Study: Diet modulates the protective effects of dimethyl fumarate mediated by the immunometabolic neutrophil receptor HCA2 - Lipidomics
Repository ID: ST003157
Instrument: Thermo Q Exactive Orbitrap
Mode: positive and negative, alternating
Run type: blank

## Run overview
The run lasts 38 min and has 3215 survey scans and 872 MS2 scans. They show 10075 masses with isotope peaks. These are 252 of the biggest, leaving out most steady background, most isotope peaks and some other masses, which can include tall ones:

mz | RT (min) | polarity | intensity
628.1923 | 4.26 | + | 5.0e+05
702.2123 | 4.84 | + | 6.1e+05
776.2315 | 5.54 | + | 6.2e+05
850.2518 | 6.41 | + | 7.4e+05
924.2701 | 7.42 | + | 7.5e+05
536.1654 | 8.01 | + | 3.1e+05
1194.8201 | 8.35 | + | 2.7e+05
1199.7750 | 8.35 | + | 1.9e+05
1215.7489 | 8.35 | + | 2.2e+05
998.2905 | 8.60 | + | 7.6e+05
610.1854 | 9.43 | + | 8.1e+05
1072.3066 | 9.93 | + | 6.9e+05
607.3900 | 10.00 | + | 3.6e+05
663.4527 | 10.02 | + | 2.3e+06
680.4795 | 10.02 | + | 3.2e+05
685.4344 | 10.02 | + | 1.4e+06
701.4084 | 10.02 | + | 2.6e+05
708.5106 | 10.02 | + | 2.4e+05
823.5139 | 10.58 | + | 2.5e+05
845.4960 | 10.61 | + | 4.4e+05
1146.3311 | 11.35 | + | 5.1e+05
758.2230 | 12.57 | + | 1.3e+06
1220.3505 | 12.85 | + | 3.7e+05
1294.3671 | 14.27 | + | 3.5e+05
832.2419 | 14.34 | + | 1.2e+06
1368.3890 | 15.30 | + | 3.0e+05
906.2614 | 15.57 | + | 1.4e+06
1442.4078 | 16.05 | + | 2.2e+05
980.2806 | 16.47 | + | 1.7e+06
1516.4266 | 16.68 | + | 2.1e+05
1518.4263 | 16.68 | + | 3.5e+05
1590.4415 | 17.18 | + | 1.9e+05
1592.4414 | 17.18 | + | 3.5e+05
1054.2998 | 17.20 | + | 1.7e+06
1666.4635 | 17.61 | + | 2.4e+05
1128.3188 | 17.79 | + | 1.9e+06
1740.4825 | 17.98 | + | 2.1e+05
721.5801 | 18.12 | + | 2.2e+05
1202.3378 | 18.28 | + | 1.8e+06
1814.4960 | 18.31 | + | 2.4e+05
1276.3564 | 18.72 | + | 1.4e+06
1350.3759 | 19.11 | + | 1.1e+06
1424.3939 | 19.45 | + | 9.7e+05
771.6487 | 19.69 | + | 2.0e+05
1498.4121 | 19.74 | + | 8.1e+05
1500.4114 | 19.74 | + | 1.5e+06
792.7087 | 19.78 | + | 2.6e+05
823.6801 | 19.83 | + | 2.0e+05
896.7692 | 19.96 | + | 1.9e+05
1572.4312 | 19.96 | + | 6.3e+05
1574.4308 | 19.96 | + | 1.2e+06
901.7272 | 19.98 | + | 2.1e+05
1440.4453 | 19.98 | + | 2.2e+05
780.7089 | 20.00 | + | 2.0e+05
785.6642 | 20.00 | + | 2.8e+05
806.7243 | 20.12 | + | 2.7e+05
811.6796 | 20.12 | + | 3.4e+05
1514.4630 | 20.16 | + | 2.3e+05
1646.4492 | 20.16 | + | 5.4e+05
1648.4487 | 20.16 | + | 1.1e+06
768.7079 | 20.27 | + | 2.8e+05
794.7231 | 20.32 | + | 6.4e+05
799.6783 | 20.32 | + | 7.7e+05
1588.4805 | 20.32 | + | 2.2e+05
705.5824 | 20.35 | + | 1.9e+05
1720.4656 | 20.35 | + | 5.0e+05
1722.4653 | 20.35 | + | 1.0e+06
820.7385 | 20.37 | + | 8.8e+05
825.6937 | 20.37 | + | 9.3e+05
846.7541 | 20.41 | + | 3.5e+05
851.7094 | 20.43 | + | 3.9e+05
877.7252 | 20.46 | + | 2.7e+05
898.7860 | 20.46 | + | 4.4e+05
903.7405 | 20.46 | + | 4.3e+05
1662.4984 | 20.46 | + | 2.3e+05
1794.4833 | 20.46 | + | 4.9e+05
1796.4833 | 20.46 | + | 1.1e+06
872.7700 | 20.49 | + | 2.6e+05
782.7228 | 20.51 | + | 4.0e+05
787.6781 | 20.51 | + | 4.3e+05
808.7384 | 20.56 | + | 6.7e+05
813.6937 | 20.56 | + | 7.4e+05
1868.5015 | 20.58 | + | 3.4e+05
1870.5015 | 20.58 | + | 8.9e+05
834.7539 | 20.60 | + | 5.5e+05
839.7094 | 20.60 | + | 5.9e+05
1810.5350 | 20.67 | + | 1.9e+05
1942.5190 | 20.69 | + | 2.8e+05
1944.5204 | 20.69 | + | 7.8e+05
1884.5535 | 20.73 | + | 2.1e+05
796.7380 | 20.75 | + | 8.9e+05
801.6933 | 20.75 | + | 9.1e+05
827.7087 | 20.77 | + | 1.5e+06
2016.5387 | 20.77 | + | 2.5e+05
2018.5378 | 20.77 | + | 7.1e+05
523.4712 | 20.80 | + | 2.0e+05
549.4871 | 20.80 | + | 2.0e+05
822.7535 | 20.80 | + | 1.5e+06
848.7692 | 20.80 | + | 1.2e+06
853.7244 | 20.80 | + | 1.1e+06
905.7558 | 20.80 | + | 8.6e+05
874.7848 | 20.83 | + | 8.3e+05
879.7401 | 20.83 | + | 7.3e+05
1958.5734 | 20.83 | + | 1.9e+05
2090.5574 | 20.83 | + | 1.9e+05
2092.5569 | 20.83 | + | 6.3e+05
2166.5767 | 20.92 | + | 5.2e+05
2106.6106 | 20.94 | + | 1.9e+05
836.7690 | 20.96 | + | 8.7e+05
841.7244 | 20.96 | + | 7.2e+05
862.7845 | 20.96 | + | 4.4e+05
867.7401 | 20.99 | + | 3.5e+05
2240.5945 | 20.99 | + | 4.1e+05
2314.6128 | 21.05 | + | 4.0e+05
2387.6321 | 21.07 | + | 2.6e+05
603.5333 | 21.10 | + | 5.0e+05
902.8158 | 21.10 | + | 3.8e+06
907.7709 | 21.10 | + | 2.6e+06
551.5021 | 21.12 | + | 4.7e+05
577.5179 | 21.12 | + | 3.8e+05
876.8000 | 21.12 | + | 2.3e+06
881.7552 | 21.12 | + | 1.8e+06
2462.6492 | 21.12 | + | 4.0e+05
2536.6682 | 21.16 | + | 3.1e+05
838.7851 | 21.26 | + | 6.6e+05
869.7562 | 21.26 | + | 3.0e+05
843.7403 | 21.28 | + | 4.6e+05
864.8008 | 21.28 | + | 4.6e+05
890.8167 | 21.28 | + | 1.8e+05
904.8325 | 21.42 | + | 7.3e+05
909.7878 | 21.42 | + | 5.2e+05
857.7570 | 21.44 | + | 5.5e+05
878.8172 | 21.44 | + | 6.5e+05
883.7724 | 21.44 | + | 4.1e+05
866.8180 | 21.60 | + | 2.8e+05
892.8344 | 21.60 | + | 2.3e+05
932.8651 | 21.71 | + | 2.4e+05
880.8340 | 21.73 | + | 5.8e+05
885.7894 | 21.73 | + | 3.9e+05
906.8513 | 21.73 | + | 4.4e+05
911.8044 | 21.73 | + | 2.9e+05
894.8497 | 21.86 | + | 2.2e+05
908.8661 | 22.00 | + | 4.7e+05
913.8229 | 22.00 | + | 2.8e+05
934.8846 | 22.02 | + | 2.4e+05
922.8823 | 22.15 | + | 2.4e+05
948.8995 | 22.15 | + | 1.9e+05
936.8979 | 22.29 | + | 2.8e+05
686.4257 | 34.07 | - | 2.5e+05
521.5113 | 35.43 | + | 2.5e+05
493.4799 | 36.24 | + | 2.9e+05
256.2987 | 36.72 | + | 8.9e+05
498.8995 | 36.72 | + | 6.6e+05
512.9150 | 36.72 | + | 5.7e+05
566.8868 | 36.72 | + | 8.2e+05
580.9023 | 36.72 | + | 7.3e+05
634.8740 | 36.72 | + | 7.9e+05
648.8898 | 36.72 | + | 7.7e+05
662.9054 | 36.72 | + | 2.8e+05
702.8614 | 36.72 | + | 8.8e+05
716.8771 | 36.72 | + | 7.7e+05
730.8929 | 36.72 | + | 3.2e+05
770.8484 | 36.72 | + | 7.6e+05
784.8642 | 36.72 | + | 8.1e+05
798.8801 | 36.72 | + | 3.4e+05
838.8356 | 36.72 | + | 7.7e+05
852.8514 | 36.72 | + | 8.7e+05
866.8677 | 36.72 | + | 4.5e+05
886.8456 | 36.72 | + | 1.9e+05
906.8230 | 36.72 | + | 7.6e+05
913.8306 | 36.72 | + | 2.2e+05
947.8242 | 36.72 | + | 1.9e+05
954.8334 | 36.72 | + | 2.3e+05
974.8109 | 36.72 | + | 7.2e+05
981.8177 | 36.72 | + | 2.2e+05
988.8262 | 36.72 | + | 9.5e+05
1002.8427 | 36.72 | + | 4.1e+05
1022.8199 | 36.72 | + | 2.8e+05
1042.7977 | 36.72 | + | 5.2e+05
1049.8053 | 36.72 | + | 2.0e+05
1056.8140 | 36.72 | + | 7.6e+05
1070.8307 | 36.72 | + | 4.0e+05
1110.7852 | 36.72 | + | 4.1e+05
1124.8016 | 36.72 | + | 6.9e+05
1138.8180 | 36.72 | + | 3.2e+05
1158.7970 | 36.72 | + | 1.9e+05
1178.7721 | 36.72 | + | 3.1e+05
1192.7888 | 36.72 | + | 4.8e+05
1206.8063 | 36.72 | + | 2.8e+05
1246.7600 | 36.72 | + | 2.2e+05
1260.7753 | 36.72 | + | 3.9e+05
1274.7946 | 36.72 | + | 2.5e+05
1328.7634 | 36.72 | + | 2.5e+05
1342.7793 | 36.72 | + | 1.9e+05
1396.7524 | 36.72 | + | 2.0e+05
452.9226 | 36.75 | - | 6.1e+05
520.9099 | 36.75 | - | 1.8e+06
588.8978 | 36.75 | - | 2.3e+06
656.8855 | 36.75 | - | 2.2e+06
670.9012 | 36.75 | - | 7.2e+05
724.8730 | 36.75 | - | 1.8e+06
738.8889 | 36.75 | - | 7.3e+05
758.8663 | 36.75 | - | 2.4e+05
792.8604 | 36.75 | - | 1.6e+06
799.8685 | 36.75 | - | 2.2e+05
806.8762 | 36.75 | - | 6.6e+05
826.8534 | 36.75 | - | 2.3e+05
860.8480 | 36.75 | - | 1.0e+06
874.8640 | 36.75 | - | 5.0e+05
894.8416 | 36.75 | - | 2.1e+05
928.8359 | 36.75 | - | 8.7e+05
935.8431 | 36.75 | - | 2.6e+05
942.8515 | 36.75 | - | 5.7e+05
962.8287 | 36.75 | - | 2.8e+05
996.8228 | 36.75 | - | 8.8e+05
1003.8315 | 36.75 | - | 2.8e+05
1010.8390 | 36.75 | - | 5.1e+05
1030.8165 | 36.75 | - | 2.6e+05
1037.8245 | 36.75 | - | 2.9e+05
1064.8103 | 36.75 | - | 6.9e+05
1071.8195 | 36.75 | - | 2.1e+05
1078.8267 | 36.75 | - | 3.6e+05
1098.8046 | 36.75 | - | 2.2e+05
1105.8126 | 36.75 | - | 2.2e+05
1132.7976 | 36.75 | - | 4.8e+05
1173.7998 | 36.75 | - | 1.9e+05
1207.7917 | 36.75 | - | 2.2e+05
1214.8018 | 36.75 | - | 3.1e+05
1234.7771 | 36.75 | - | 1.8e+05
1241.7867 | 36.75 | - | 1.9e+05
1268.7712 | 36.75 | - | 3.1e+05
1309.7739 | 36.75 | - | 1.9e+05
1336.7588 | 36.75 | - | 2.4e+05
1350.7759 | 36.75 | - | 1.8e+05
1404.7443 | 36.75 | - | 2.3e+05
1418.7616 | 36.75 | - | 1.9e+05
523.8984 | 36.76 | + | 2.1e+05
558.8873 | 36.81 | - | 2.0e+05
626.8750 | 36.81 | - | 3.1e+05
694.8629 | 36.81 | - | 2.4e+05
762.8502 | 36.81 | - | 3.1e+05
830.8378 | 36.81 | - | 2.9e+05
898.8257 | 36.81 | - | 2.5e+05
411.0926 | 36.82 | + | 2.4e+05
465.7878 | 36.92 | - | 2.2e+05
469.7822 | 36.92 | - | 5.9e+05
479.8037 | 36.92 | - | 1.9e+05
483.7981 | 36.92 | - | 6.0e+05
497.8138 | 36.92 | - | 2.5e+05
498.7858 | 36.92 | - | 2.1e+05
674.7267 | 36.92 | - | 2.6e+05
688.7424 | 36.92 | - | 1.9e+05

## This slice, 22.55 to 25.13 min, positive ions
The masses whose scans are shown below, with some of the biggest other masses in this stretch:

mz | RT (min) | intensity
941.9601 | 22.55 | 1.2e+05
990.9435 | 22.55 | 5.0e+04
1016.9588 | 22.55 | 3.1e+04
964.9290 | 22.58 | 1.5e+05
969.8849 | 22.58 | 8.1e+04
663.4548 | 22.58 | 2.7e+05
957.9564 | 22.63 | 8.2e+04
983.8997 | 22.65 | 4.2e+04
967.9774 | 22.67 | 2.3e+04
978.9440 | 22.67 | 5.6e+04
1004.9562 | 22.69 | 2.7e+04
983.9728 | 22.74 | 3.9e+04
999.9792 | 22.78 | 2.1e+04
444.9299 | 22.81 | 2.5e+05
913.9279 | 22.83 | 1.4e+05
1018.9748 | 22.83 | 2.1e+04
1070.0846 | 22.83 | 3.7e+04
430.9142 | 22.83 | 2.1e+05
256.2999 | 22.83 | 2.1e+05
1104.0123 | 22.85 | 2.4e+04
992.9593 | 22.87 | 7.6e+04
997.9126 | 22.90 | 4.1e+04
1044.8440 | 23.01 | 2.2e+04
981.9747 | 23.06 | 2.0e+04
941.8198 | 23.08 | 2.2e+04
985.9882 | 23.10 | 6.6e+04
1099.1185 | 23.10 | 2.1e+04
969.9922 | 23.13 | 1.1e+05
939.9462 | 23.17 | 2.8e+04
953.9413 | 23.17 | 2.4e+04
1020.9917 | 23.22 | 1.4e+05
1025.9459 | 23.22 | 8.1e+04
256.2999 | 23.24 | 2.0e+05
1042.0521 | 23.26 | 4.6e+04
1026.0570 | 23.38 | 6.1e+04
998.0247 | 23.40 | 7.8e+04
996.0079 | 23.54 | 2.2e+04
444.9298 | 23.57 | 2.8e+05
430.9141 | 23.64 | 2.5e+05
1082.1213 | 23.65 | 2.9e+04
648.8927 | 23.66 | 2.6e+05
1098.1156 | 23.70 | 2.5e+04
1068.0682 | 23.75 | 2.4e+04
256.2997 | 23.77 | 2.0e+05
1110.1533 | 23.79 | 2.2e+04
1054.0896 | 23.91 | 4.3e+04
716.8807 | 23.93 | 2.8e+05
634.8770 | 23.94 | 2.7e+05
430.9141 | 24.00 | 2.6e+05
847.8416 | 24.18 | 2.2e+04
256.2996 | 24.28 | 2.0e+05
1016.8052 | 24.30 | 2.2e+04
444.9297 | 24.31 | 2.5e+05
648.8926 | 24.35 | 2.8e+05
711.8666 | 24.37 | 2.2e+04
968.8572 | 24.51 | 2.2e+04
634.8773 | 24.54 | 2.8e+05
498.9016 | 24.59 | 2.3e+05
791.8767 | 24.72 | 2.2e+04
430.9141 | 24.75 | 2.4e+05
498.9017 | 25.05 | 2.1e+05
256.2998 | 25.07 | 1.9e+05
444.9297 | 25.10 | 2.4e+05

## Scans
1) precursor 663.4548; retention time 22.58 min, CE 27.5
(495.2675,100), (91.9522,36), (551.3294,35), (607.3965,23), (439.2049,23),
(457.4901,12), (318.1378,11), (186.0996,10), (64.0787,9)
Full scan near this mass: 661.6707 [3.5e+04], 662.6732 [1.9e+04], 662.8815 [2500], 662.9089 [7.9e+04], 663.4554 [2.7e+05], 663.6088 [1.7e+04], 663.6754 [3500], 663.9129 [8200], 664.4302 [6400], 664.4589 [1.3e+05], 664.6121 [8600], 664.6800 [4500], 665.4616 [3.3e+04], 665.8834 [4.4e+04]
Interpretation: Likely Tris(2,4-di-tert-butylphenyl)phosphate, CC(C)(C)c1ccc(OP(=O)(Oc2ccc(C(C)(C)C)cc2C(C)(C)C)Oc2ccc(C(C)(C)C)cc2C(C)(C)C)c(C(C)(C)C)c1 (C42H63O4P, [M+H]+). (p = 0.74).
Ranked candidates for C42H63O4P [M+H]+: 0.74 Tris(2,4-di-tert-butylphenyl)phosphate, CC(C)(C)c1ccc(OP(=O)(Oc2ccc(C(C)(C)C)cc2C(C)(C)C)Oc2ccc(C(C)(C)C)cc2C(C)(C)C)c(C(C)(C)C)c1 | 0.04 tris(3,5-ditert-butylphenyl) phosphate, CC(C)(C)c1cc(OP(=O)(Oc2cc(C(C)(C)C)cc(C(C)(C)C)c2)Oc2cc(C(C)(C)C)cc(C(C)(C)C)c2)cc(C(C)(C)C)c1 | 0.22 something else
Peak assignments: 607.3965: C38H56O4P+ | 551.3294: C34H48O4P+ | 495.2675: C30H40O4P+ | 439.2049: C26H32O4P+

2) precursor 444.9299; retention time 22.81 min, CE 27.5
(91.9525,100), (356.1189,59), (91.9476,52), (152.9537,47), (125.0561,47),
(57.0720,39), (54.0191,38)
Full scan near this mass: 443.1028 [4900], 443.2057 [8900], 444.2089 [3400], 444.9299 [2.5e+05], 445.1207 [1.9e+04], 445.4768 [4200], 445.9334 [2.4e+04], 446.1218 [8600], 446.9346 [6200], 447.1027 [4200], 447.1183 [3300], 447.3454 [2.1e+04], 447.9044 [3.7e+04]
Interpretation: Reads as inorganic or metal-containing ion. A better scan would help confirm this. (p = 0.78)

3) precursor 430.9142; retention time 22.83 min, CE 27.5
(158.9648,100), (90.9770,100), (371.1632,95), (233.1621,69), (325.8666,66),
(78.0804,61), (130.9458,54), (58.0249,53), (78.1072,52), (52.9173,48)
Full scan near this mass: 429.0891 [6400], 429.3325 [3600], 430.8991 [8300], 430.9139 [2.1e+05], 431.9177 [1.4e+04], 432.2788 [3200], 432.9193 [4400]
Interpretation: Reads as salt cluster ion. A better scan would help confirm this. (p = 0.78)

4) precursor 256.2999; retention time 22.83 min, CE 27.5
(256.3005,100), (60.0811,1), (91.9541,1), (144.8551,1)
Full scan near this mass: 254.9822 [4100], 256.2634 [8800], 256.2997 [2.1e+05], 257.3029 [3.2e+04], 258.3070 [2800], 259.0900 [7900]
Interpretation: Ion formula C17H38N+; adduct and structure open. (p = 0.96). Likely class: Organonitrogen compounds.
Peak assignments: 256.3005: C17H38N+ (precursor) | 60.0811: C3H10N+

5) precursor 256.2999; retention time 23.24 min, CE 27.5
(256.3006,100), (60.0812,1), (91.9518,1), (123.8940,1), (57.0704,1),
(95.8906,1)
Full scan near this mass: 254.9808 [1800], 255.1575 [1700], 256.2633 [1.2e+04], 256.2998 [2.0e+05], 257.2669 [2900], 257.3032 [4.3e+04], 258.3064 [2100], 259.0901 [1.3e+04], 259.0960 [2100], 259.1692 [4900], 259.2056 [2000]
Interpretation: Tentatively Trimethyltetradecylammonium, CCCCCCCCCCCCCC[N+](C)(C)C or a related isomer (C17H38N, [M]+).

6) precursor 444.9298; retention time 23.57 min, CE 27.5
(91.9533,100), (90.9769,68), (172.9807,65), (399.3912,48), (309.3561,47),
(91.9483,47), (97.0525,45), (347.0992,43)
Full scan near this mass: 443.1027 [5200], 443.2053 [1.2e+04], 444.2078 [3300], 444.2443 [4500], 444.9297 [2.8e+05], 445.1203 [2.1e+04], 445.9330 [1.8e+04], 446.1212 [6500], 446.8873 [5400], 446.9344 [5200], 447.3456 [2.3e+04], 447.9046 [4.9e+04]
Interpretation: Reads as inorganic or metal-containing ion. A better scan would help confirm this. (p = 0.78)

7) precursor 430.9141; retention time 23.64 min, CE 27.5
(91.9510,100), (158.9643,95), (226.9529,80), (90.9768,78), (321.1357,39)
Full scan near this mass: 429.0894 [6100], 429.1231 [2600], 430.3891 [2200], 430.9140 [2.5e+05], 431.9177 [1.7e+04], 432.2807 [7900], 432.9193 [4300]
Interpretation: Reads as salt cluster ion. (p = 0.80)

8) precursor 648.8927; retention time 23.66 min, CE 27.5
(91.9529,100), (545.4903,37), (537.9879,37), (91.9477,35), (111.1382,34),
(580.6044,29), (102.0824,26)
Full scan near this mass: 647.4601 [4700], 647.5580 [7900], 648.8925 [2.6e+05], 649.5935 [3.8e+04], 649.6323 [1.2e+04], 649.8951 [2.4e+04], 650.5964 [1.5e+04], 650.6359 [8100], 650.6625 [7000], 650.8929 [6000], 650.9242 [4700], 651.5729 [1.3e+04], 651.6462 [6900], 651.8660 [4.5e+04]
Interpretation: Reads as inorganic or metal-containing ion. (p = 0.65)

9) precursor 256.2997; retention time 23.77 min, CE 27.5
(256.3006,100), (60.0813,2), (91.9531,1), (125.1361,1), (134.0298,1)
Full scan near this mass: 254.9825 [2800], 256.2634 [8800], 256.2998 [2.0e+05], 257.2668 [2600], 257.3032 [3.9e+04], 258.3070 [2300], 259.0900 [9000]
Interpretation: Ion formula C17H38N+; adduct and structure open.

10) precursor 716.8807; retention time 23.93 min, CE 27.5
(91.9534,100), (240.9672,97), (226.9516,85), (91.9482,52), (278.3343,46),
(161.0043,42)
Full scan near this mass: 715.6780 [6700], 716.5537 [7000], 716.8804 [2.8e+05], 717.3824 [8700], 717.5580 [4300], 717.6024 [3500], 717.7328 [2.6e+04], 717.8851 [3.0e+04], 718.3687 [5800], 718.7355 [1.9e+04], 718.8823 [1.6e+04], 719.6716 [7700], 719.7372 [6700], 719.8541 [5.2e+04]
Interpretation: Probably not a sample metabolite as such: salt cluster ion, C11H12O20Na11+. (p = 0.66)

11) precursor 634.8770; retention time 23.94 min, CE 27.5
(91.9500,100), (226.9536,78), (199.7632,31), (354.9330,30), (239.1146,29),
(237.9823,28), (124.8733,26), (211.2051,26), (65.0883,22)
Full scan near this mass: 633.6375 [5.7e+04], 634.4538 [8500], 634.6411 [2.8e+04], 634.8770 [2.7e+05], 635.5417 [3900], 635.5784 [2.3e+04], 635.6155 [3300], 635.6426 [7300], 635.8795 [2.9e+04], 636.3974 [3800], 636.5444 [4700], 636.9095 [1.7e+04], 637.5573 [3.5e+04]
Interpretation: Reads as salt cluster ion. (p = 0.65)

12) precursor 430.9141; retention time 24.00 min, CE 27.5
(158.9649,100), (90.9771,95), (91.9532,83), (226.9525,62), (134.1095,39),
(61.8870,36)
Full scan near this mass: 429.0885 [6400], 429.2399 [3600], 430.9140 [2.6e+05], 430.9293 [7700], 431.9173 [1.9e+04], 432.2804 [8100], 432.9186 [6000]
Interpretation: Reads as salt cluster ion. (p = 0.80)

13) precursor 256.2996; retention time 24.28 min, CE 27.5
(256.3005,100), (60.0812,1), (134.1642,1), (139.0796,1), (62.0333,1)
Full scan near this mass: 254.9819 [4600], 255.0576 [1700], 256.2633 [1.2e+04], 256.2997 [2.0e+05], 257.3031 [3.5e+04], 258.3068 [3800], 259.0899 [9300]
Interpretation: Ion formula C17H38N+; adduct and structure open.

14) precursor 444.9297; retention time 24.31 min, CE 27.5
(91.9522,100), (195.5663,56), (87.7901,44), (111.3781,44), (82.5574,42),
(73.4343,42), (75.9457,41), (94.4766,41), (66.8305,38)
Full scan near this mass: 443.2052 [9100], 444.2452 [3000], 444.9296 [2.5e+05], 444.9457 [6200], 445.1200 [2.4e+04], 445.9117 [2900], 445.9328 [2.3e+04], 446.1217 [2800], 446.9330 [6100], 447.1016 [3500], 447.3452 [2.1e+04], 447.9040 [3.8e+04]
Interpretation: Reads as inorganic or metal-containing ion. A better scan would help confirm this. (p = 0.78)

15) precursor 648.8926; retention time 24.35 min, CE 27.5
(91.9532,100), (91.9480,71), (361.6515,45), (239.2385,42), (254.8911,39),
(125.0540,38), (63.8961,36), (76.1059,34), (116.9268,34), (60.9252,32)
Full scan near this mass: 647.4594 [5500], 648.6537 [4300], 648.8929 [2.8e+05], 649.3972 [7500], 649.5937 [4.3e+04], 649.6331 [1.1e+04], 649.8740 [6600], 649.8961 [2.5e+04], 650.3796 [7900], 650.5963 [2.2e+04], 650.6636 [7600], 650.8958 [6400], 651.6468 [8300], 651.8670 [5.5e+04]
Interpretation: Reads as inorganic or metal-containing ion. (p = 0.65)

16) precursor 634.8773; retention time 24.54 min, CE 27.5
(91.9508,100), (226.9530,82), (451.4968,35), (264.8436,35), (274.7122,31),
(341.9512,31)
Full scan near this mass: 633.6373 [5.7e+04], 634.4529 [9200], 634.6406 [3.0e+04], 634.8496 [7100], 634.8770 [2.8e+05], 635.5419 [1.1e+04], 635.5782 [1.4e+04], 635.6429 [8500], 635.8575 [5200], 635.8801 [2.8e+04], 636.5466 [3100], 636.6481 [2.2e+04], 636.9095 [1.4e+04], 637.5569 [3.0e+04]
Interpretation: Reads as salt cluster ion. (p = 0.65)

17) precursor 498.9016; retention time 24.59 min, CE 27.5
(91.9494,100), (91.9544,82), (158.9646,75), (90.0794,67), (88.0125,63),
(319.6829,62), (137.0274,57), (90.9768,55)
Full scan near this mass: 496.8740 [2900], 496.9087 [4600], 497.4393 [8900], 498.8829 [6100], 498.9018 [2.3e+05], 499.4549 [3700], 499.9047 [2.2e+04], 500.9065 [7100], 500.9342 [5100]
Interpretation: Reads as salt cluster ion. (p = 0.65)

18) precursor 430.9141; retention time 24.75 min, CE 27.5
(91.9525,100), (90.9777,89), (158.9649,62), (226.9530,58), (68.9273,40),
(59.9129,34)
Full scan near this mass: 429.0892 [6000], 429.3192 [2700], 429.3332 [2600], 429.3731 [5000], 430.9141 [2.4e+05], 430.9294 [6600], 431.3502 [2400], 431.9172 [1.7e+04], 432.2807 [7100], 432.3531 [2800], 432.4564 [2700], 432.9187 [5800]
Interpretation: Reads as salt cluster ion. (p = 0.80)

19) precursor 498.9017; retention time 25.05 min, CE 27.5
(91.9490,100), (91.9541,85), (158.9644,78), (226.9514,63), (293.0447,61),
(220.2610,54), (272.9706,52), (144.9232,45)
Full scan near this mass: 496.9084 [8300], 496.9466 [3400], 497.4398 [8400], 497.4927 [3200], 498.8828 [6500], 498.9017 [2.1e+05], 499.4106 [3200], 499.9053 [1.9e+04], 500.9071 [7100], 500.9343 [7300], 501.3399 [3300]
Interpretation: Reads as salt cluster ion. (p = 0.80)

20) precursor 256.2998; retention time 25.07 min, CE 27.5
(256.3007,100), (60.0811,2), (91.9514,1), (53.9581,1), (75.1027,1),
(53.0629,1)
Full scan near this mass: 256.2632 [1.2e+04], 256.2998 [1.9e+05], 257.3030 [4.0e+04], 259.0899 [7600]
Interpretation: Ion formula C17H38N+; adduct and structure open.

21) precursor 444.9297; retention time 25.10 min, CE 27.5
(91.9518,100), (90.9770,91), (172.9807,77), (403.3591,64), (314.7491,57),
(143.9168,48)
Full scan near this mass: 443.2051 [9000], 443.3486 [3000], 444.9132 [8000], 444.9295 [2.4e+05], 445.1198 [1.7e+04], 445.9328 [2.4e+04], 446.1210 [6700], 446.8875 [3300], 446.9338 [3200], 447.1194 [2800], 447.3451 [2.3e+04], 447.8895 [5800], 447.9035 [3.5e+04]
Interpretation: Reads as inorganic or metal-containing ion. (p = 0.65)

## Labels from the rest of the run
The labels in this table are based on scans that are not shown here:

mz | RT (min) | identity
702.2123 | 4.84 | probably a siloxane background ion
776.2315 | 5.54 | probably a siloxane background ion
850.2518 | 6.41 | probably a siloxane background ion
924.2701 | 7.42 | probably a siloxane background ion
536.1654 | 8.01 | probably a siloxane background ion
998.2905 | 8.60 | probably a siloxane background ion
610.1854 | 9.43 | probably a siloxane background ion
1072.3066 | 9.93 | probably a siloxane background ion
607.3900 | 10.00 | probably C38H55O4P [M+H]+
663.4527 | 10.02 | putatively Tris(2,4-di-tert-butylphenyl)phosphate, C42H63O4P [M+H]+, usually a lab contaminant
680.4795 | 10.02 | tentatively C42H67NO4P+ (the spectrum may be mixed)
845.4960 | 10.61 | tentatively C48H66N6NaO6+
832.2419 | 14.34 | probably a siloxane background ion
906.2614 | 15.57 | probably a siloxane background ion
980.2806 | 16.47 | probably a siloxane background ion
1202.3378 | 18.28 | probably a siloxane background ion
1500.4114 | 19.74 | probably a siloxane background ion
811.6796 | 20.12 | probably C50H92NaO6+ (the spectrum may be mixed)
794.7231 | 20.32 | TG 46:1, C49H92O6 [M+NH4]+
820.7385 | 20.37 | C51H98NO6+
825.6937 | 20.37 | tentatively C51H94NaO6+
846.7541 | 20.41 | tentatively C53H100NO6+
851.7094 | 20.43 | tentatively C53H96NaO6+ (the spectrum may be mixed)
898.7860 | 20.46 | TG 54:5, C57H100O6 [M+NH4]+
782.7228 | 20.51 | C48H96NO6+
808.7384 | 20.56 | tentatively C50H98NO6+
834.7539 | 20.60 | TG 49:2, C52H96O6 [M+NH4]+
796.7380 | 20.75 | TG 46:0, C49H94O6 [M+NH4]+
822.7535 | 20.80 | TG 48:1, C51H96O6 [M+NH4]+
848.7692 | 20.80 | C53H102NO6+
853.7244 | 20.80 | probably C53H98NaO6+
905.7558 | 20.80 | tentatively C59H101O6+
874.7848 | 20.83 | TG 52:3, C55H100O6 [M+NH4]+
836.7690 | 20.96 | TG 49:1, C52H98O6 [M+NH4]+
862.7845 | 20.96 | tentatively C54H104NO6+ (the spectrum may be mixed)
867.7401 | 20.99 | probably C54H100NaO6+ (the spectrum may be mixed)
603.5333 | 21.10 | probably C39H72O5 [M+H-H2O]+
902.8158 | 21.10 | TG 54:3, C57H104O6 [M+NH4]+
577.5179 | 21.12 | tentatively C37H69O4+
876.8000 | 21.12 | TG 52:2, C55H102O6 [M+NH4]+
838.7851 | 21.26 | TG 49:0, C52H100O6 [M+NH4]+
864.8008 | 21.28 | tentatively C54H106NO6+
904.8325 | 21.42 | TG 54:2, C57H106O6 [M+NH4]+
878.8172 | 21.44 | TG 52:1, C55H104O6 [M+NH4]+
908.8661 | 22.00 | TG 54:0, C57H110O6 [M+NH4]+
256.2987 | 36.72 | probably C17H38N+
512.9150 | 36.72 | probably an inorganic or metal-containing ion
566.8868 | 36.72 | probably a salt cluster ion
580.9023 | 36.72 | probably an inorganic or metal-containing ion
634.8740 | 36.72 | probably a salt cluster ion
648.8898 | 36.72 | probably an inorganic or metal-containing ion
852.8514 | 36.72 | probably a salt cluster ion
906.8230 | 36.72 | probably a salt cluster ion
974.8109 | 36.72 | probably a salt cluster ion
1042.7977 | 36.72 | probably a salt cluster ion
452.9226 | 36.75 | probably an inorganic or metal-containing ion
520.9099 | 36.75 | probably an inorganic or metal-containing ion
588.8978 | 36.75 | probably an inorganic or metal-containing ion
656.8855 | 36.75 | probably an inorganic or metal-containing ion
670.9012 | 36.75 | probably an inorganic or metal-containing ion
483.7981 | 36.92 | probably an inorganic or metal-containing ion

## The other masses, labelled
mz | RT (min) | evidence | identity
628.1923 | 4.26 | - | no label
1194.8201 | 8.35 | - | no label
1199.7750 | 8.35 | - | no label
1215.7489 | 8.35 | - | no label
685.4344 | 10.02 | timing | probably [M+Na]+ of the molecule that gives 663.4527 (putatively Tris(2,4-di-tert-butylphenyl)phosphate), usually a lab contaminant
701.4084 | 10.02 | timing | probably [M+K]+ of the molecule that gives 663.4527 (putatively Tris(2,4-di-tert-butylphenyl)phosphate), usually a lab contaminant
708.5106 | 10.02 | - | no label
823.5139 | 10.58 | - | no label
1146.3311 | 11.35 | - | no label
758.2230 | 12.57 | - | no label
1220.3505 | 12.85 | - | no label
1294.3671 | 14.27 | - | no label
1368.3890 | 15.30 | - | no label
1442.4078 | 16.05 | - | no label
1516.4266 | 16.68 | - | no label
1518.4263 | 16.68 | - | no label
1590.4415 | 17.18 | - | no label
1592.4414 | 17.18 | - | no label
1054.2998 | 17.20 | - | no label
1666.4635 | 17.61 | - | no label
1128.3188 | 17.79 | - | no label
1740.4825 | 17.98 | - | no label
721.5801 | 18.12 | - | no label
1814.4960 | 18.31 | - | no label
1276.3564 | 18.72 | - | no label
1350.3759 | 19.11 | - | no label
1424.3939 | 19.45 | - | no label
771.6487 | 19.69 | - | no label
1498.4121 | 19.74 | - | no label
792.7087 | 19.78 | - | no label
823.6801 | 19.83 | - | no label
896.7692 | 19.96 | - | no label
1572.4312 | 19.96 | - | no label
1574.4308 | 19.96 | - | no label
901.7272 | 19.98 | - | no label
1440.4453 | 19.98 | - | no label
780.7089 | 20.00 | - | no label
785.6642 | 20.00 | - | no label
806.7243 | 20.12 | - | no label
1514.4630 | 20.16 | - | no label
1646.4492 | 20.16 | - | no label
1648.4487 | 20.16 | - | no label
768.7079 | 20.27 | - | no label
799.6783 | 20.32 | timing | probably [M+Na]+ of the molecule that gives 794.7231 (TG 46:1)
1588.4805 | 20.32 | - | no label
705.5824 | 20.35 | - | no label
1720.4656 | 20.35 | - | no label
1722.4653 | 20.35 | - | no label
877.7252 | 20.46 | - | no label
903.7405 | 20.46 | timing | probably [M+Na]+ of the molecule that gives 898.7860 (TG 54:5)
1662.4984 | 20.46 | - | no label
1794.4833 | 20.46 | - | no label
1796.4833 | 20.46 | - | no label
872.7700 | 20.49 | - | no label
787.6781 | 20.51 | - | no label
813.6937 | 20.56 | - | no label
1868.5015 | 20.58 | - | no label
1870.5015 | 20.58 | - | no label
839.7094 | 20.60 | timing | probably [M+Na]+ of the molecule that gives 834.7539 (TG 49:2)
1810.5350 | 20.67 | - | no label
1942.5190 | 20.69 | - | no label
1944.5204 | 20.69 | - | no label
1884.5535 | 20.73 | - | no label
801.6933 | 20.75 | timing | probably [M+Na]+ of the molecule that gives 796.7380 (TG 46:0)
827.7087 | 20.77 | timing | probably [M+Na]+ of the molecule that gives 822.7535 (TG 48:1)
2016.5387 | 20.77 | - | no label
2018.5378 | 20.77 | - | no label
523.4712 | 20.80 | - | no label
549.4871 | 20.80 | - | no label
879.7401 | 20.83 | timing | probably [M+Na]+ of the molecule that gives 874.7848 (TG 52:3)
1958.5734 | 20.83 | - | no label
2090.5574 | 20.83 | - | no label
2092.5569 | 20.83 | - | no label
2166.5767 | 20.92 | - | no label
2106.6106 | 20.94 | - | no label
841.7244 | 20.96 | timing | probably [M+Na]+ of the molecule that gives 836.7690 (TG 49:1)
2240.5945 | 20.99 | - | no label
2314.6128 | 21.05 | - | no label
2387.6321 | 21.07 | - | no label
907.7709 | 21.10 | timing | probably [M+Na]+ of the molecule that gives 902.8158 (TG 54:3)
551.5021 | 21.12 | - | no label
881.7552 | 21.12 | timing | probably [M+Na]+ of the molecule that gives 876.8000 (TG 52:2)
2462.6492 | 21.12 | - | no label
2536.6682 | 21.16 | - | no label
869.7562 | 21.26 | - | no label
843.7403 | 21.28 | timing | probably [M+Na]+ of the molecule that gives 838.7851 (TG 49:0)
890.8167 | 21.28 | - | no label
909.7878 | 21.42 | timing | probably [M+Na]+ of the molecule that gives 904.8325 (TG 54:2)
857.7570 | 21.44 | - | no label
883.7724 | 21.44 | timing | probably [M+Na]+ of the molecule that gives 878.8172 (TG 52:1)
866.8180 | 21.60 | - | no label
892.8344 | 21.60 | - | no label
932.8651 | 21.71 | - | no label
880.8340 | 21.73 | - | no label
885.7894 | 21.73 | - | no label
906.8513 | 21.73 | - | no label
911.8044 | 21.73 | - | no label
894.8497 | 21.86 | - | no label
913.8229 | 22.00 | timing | probably [M+Na]+ of the molecule that gives 908.8661 (TG 54:0)
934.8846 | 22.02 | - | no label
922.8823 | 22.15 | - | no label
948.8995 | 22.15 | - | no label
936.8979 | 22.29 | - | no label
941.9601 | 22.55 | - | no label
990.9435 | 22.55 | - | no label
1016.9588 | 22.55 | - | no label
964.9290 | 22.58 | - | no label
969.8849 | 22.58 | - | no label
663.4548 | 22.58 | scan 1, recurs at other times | likely Tris(2,4-di-tert-butylphenyl)phosphate, C42H63O4P [M+H]+, usually a lab contaminant (perhaps background, or a peak's tail)
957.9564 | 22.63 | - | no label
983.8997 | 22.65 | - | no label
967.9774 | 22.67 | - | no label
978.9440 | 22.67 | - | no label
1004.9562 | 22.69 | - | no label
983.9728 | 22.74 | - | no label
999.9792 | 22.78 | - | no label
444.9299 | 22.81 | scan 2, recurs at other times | probably an inorganic or metal-containing ion (perhaps background, or a peak's tail)
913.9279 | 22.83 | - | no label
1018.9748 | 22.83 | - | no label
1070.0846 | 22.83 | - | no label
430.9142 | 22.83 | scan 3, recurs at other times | probably a salt cluster ion (perhaps background, or a peak's tail)
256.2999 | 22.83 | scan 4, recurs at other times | C17H38N+ (perhaps background, or a peak's tail)
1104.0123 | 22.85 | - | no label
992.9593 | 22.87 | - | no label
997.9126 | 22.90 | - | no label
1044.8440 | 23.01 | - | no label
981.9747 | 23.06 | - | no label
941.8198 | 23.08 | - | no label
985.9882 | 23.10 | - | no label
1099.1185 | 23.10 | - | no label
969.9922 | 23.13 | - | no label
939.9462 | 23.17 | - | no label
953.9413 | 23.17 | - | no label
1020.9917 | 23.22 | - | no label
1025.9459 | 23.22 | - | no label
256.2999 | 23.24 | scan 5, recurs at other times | tentatively Trimethyltetradecylammonium or an isomer, C17H38N [M]+, usually a lab contaminant (perhaps background, or a peak's tail)
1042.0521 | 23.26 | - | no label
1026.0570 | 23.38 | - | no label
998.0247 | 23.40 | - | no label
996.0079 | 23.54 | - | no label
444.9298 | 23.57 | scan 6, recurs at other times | probably an inorganic or metal-containing ion (perhaps background, or a peak's tail)
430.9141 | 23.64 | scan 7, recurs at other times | probably a salt cluster ion (perhaps background, or a peak's tail)
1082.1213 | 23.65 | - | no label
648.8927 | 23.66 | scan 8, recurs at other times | probably an inorganic or metal-containing ion (perhaps background, or a peak's tail)
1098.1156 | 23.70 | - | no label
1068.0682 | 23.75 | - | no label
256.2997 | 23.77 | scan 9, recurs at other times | probably C17H38N+ (perhaps background, or a peak's tail)
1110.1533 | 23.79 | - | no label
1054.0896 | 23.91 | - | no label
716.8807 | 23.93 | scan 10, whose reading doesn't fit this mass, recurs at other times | no label (perhaps background, or a peak's tail)
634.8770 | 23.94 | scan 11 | probably a salt cluster ion
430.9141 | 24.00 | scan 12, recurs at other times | probably a salt cluster ion (perhaps background, or a peak's tail)
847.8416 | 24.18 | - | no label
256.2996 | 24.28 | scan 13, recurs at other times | probably C17H38N+ (perhaps background, or a peak's tail)
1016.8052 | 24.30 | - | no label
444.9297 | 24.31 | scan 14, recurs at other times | probably an inorganic or metal-containing ion (perhaps background, or a peak's tail)
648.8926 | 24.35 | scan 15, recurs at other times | probably an inorganic or metal-containing ion (perhaps background, or a peak's tail)
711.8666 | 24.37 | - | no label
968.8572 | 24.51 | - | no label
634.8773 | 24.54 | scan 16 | probably a salt cluster ion
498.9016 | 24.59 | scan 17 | probably a salt cluster ion
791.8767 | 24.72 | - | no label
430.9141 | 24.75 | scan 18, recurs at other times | probably a salt cluster ion (perhaps background, or a peak's tail)
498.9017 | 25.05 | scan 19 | probably a salt cluster ion
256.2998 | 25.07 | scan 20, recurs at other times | probably C17H38N+ (perhaps background, or a peak's tail)
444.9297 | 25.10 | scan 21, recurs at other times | probably an inorganic or metal-containing ion (perhaps background, or a peak's tail)
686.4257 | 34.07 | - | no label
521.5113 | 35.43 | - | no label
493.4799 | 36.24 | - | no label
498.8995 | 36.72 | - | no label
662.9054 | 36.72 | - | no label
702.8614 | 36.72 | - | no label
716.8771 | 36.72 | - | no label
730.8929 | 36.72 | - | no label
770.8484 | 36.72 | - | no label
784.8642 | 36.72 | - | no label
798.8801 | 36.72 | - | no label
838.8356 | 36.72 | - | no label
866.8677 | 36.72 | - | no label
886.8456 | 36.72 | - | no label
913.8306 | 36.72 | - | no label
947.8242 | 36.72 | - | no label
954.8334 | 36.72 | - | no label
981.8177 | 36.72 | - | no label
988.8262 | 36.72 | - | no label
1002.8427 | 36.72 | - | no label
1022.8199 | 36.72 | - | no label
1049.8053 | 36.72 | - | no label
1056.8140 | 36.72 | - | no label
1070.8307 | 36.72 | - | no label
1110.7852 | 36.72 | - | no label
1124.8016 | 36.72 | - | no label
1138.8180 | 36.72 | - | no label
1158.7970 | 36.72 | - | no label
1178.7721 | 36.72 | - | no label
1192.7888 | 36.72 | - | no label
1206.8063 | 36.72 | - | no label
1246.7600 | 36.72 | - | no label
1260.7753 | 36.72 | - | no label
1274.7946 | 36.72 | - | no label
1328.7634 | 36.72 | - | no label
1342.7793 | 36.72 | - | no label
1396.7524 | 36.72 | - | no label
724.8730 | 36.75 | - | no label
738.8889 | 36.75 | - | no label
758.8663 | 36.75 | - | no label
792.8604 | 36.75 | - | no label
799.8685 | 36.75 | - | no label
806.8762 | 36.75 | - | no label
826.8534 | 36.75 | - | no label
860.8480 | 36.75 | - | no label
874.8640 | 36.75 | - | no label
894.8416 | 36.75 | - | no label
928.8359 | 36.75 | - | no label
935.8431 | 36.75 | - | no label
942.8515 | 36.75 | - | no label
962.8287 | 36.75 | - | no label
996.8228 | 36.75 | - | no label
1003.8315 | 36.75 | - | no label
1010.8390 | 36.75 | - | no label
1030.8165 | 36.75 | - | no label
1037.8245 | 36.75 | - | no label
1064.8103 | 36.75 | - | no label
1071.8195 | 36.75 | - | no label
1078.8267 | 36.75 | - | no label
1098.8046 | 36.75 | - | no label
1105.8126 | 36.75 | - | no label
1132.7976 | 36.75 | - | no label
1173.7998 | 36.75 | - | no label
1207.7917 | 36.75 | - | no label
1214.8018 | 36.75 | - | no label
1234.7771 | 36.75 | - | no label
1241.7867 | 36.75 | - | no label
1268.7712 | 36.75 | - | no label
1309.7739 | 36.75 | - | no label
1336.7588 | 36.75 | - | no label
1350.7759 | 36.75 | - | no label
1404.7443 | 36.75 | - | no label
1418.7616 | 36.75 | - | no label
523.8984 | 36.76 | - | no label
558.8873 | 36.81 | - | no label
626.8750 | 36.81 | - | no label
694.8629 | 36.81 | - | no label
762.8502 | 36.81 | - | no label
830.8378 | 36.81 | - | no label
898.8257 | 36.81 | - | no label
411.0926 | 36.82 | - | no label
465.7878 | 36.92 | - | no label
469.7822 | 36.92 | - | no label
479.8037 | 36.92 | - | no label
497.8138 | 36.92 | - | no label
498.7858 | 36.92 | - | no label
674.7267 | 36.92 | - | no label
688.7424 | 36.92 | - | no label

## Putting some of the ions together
- At 10.02 min, 3 masses probably come from one molecule, putatively Tris(2,4-di-tert-butylphenyl)phosphate (C42H63O4P), usually a lab contaminant: 663.4527 [M+H]+, 685.4344 [M+Na]+ and 701.4084 [M+K]+.
- At 20.32 min, 2 masses probably come from one molecule, TG 46:1 (C49H92O6): 794.7231 [M+NH4]+ and 799.6783 [M+Na]+.
- At 20.46 min, 2 masses probably come from one molecule, TG 54:5 (C57H100O6): 898.7860 [M+NH4]+ and 903.7405 [M+Na]+.
- At 20.60 min, 2 masses probably come from one molecule, TG 49:2 (C52H96O6): 834.7539 [M+NH4]+ and 839.7094 [M+Na]+.
- At 20.75 min, 2 masses probably come from one molecule, TG 46:0 (C49H94O6): 796.7380 [M+NH4]+ and 801.6933 [M+Na]+.
- At 20.80 min, 2 masses probably come from one molecule, TG 48:1 (C51H96O6): 822.7535 [M+NH4]+ and 827.7087 [M+Na]+.
- At 20.83 min, 2 masses probably come from one molecule, TG 52:3 (C55H100O6): 874.7848 [M+NH4]+ and 879.7401 [M+Na]+.
- At 20.96 min, 2 masses probably come from one molecule, TG 49:1 (C52H98O6): 836.7690 [M+NH4]+ and 841.7244 [M+Na]+.
- At 21.10 min, 2 masses probably come from one molecule, TG 54:3 (C57H104O6): 902.8158 [M+NH4]+ and 907.7709 [M+Na]+.
- At 21.12 min, 2 masses probably come from one molecule, TG 52:2 (C55H102O6): 876.8000 [M+NH4]+ and 881.7552 [M+Na]+.
- At 21.26 min, 2 masses probably come from one molecule, TG 49:0 (C52H100O6): 838.7851 [M+NH4]+ and 843.7403 [M+Na]+.
- At 21.42 min, 2 masses probably come from one molecule, TG 54:2 (C57H106O6): 904.8325 [M+NH4]+ and 909.7878 [M+Na]+.
- At 21.44 min, 2 masses probably come from one molecule, TG 52:1 (C55H104O6): 878.8172 [M+NH4]+ and 883.7724 [M+Na]+.
- At 22.00 min, 2 masses probably come from one molecule, TG 54:0 (C57H110O6): 908.8661 [M+NH4]+ and 913.8229 [M+Na]+.